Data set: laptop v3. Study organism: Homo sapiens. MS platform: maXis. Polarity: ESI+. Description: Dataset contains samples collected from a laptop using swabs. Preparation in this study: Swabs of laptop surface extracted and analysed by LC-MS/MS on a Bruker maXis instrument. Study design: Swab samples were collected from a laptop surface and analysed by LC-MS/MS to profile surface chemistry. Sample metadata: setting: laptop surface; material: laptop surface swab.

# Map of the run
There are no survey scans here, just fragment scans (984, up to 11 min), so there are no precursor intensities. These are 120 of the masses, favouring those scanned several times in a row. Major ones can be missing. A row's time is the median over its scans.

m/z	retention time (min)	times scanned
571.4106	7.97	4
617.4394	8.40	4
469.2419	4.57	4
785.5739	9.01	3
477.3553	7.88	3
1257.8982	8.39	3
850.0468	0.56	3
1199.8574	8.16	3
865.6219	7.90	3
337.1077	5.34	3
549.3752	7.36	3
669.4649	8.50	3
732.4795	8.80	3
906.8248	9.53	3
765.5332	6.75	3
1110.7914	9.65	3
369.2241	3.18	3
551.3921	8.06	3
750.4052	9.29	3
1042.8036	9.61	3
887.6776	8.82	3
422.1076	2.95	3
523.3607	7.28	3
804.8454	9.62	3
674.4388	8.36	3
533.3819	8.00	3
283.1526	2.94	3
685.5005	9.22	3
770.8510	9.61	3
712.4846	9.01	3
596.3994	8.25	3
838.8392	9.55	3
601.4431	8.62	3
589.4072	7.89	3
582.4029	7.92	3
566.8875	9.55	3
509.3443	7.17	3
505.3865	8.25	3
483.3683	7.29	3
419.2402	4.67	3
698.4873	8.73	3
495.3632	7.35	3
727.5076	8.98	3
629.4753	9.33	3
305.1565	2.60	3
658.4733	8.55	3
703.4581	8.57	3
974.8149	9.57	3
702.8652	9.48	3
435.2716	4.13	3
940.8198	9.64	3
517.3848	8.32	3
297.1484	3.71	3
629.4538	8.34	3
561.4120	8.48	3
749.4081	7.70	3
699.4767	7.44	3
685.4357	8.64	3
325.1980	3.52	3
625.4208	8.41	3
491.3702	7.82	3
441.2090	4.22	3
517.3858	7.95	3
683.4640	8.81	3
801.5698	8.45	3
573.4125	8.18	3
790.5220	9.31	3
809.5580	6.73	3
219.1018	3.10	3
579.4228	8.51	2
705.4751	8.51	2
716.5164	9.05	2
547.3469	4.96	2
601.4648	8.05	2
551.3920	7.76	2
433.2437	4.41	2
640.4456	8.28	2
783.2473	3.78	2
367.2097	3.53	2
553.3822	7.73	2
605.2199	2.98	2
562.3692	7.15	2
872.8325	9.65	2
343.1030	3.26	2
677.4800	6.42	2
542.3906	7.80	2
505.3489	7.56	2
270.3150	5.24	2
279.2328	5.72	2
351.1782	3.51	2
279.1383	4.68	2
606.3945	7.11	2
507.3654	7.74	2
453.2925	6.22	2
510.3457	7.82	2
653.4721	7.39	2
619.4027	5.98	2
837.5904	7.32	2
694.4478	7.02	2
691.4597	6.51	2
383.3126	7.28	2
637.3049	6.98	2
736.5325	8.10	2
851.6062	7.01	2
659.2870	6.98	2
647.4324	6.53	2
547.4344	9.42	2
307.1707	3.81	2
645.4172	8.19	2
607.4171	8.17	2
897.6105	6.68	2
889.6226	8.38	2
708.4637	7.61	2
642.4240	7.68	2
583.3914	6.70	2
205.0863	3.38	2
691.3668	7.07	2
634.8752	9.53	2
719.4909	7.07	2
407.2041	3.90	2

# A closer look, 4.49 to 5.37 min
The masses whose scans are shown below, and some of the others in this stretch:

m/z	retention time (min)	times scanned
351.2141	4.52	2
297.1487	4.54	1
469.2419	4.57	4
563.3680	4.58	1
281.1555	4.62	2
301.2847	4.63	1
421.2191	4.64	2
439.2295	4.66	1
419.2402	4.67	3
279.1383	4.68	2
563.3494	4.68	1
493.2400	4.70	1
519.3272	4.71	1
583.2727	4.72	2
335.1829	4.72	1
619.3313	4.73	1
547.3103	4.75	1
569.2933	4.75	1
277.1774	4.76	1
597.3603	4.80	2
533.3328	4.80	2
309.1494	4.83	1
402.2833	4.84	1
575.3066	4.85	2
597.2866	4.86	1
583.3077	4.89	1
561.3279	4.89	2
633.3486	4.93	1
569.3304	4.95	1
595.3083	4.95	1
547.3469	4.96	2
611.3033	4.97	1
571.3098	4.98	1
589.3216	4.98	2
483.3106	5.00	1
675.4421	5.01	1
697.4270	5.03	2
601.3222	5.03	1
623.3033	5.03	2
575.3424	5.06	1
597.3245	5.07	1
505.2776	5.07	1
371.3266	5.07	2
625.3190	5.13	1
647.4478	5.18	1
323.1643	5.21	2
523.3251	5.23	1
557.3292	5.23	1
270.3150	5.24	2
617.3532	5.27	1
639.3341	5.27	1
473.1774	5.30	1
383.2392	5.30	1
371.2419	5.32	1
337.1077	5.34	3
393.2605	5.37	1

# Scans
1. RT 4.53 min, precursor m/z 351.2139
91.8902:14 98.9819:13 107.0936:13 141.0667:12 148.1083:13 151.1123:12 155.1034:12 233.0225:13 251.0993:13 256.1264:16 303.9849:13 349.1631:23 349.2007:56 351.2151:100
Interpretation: Small ions: 151.1123 C10H15O+.

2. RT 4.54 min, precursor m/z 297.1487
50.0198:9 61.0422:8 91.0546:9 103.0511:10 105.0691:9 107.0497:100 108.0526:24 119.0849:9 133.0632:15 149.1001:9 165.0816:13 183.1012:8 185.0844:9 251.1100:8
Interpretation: C19H21O3+; most likely C19H20O3 as [M+H]+. No structure assigned.
Possible structures for C19H20O3 [M+H]+ (probability):
Platyphyllenone, O=C(C=CCCc1ccc(O)cc1)CCc1ccc(O)cc1, p=0.14
other, p=0.86
Peak assignments:
183.1012 = C10H15O3+
119.0849 = C9H11+
107.0497 = C7H7O+
105.0691 = C8H9+
91.0546 = C7H7+

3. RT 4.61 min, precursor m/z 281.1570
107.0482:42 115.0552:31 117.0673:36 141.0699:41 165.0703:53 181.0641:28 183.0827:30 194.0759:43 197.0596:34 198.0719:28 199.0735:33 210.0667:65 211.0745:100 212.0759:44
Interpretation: No confident match or formula.

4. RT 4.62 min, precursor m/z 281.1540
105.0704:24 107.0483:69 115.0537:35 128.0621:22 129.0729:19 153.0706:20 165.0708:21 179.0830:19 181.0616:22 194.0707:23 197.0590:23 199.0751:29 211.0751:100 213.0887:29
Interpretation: Ion formula C19H21O2+; adduct and structure open.
Peak assignments:
211.0751 = C14H11O2+ (C5H10 lost)
199.0751 = C13H11O2+ (C6H10 lost)
197.0590 = C13H9O2+ (C6H12 lost)
165.0708 = C13H9+
153.0706 = C12H9+
128.0621 = C10H8+•
115.0537 = C9H7+
107.0483 = C7H7O+
105.0704 = C8H9+

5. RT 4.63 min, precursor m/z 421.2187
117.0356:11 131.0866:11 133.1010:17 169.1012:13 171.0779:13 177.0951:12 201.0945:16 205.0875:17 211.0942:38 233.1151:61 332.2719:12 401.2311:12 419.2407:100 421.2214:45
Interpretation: Small ions: 169.1012 C13H13+, 133.1010 C10H13+.

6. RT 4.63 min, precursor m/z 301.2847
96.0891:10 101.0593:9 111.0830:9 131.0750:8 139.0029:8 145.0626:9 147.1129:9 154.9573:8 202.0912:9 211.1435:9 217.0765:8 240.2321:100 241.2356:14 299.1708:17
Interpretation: C17H37N2O2+; most likely C17H36N2O2 as [M+H]+. No structure assigned.
Possible structures (probability):
lauramidopropyl dimethylamine oxide, CCCCCCCCCCCC(=O)NCCC[N+](C)(C)[O-] as [M+H]+, p=0.38
N-[3-(2-hydroxyethylamino)propyl]dodecanamide, CCCCCCCCCCCC(=O)NCCCNCCO as [M+H]+, p=0.06
3-(dodecanoylamino)propyl-hydroxy-dimethylazanium, CCCCCCCCCCCC(=O)NCCC[N+](C)(C)O as [M]+, p=0.06
other, p=0.50
Peak assignments:
240.2321 = C15H30NO+ (C2H7NO lost)
147.1129 = C6H15N2O2+
101.0593 = C5H9O2+

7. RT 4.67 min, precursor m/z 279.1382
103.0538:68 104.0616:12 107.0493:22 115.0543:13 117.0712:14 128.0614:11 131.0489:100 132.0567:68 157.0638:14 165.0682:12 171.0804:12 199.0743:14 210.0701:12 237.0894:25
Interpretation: Ion formula C19H19O2+; adduct and structure open.
Peak assignments:
237.0894 = C16H13O2+ (C3H6 lost)
199.0743 = C13H11O2+ (C6H8 lost)
171.0804 = C12H11O+
157.0638 = C11H9O+
132.0567 = C9H8O+•
131.0489 = C9H7O+
128.0614 = C10H8+•
115.0543 = C9H7+
107.0493 = C7H7O+
104.0616 = C8H8+•
103.0538 = C8H7+

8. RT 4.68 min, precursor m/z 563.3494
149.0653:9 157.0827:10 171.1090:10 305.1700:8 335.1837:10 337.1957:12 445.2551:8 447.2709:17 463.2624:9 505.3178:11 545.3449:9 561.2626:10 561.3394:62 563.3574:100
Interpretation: Unknown.

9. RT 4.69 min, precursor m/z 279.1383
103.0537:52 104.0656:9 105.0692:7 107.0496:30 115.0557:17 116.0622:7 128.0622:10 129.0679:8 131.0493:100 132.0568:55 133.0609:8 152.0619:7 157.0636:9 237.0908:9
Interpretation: Ion formula C19H19O2+; adduct and structure open.
Possible structures (probability):
Oc1ccc2cc1Oc1ccc(cc1)CCC=CC=CC2 as [M+H]+, p=0.20
Oc1ccc2cc1Oc1ccc(cc1)CCC=CC(O)CC2 as [M+H-H2O]+, p=0.03
other, p=0.77
Peak assignments:
237.0908 = C16H13O2+ (C3H6 lost)
132.0568 = C9H8O+•
131.0493 = C9H7O+
107.0496 = C7H7O+
105.0692 = C8H9+
103.0537 = C8H7+

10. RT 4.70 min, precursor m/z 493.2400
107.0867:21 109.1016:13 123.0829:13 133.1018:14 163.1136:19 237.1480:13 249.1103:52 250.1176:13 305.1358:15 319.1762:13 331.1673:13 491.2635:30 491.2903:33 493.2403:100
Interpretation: Small ions: 133.1018 C10H13+, 109.1016 C8H13+.

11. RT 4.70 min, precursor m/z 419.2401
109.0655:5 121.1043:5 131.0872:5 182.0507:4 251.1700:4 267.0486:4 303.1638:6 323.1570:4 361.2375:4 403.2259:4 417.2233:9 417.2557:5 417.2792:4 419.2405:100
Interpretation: Ion formula probably C22H36NaO6+.

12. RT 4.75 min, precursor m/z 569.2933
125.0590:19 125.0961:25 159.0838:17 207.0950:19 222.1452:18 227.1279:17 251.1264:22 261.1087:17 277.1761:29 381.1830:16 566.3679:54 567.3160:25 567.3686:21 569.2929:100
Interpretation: Unassigned.

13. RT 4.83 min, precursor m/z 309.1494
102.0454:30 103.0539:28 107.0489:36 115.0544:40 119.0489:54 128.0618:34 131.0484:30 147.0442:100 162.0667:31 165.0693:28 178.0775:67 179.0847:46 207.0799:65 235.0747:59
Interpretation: Ion formula C20H21O3+; adduct and structure open.
Peak assignments:
235.0747 = C16H11O2+ (C4H10O lost)
207.0799 = C15H11O+
179.0847 = C14H11+
178.0775 = C14H10+•
165.0693 = C13H9+
162.0667 = C10H10O2+•
147.0442 = C9H7O2+
131.0484 = C9H7O+
128.0618 = C10H8+•
119.0489 = C8H7O+
115.0544 = C9H7+
107.0489 = C7H7O+
103.0539 = C8H7+
102.0454 = C8H6+•

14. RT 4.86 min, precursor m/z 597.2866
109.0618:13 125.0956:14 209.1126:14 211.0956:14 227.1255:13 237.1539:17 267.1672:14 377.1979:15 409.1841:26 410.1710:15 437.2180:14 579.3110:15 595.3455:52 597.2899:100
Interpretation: Ion formula probably C28H46NaO12+. Another ion of the same compound would help confirm this.

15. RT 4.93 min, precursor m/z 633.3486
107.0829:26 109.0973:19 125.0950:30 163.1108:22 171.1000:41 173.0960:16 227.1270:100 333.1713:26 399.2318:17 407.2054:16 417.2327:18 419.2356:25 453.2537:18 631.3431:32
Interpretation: Unassigned.

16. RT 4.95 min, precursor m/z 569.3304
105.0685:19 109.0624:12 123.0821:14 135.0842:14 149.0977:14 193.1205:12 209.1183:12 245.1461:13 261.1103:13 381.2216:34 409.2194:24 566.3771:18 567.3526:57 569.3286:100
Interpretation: No confident match or formula.

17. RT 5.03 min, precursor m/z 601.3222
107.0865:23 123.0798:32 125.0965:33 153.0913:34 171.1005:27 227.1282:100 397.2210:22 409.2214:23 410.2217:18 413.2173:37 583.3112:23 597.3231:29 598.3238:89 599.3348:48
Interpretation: Ion formula probably C30H49O12+.

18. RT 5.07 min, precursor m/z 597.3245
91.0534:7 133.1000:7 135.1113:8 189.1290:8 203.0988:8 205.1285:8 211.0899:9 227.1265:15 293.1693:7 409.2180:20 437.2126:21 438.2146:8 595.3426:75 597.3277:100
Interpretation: Ion formula C29H50NaO11+; adduct and structure open. A better scan would help confirm this.

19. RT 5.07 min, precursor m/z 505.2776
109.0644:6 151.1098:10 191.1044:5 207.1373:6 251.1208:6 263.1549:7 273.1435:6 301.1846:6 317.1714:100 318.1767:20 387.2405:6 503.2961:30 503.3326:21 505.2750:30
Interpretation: Ion formula probably C26H42NaO8+.
Peak assignments:
505.2750 = C26H42NaO8+ (precursor)
317.1714 = C17H26NaO4+
207.1373 = C13H19O2+
191.1044 = C10H16NaO2+
151.1098 = C8H16NaO+
109.0644 = C7H9O+

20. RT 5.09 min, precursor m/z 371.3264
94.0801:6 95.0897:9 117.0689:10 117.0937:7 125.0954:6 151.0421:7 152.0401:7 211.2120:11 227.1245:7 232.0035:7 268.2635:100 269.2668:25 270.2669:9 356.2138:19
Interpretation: Ion formula probably C21H43N2O3+.
Peak assignments:
268.2635 = C17H34NO+
125.0954 = C8H13O+
117.0689 = C9H9+

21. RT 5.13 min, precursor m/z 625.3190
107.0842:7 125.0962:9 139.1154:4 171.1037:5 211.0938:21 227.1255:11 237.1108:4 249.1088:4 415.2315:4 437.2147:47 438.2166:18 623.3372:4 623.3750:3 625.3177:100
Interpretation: Ion formula probably C30H50NaO12+.
Possible structures for C30H50O12 [M+Na]+ (probability):
CC(CC(=O)O)OC1OC(COC(=O)C(C)(C)C)C(OC(=O)C(C)(C)C)C(OC(=O)C(C)(C)C)C1OC(=O)C(C)(C)C, p=0.29
other, p=0.71
Peak assignments:
625.3177 = C30H50NaO12+ (precursor)
249.1088 = C12H18NaO4+
227.1255 = C10H20NaO4+
211.0938 = C9H16NaO4+
125.0962 = C8H13O+

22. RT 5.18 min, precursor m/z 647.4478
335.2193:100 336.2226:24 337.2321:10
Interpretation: Ion formula probably C36H64NaO8+.

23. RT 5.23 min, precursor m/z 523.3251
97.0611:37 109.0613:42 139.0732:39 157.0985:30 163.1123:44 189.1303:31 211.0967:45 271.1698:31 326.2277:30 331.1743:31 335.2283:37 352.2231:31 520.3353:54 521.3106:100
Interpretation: Small ions: 163.1123 C11H15O+.

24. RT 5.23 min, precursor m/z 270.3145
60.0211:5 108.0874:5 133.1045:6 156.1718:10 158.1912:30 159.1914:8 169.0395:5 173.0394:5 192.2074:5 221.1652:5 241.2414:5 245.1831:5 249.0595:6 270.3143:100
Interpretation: Ion formula probably C18H40N+.

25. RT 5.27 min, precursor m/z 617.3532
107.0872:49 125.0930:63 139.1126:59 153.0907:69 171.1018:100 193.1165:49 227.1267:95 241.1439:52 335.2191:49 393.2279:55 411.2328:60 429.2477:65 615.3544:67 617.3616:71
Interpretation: Small ions: 139.1126 C9H15O+.

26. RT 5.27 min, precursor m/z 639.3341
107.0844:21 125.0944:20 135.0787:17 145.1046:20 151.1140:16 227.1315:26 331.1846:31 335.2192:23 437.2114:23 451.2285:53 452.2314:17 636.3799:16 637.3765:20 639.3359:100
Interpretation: Ion formula probably C31H52NaO12+. Another ion of the same compound would help confirm this.

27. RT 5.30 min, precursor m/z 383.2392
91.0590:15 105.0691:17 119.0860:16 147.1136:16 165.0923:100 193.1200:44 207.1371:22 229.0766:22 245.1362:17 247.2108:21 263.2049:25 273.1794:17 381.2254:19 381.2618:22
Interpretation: Small ions: 119.0860 C9H11+, 105.0691 C8H9+.

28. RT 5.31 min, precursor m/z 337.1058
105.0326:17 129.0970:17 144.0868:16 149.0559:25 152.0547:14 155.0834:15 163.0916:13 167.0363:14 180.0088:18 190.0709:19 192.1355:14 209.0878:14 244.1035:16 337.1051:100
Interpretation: Ion formula probably C18H18NaO5+. Another ion of the same compound would help confirm this. Some main peaks are unassigned, so the spectrum may be mixed.

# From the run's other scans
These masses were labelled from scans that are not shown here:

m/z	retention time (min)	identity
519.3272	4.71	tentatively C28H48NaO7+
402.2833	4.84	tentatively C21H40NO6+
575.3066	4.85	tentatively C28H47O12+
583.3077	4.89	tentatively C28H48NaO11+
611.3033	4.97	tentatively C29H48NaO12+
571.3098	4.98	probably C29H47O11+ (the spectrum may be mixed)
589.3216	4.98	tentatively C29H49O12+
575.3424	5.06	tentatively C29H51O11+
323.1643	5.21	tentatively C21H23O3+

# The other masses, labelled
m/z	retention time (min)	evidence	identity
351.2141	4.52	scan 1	unlabelled
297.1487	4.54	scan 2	probably C19H20O3 [M+H]+
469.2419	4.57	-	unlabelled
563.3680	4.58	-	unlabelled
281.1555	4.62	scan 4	C19H21O2+
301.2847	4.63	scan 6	probably C17H36N2O2 [M+H]+
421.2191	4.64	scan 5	unlabelled
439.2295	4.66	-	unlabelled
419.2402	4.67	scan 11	tentatively C22H36NaO6+
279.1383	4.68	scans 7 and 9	C19H19O2+
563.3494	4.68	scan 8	unlabelled
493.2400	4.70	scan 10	unlabelled
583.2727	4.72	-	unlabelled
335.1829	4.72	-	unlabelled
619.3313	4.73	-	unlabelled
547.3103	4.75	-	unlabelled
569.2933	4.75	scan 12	unlabelled
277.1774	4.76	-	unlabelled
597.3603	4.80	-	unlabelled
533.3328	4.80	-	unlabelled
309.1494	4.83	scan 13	C20H21O3+
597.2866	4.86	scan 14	tentatively C28H46NaO12+
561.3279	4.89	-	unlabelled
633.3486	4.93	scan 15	unlabelled
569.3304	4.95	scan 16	unlabelled
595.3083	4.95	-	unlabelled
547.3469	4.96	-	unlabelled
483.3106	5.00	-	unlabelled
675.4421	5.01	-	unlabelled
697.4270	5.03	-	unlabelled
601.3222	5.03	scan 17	tentatively C30H49O12+
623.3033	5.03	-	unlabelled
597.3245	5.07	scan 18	probably C29H50NaO11+
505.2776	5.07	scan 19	tentatively C26H42NaO8+
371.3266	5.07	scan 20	tentatively C21H43N2O3+
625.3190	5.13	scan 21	tentatively C30H50NaO12+
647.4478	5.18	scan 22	tentatively C36H64NaO8+
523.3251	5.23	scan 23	unlabelled
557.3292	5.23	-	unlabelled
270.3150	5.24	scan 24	tentatively C18H40N+
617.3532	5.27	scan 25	unlabelled
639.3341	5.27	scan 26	tentatively C31H52NaO12+
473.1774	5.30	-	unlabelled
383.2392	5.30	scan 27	unlabelled
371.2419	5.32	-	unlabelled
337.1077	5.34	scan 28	tentatively C18H18NaO5+ (the spectrum may be mixed)
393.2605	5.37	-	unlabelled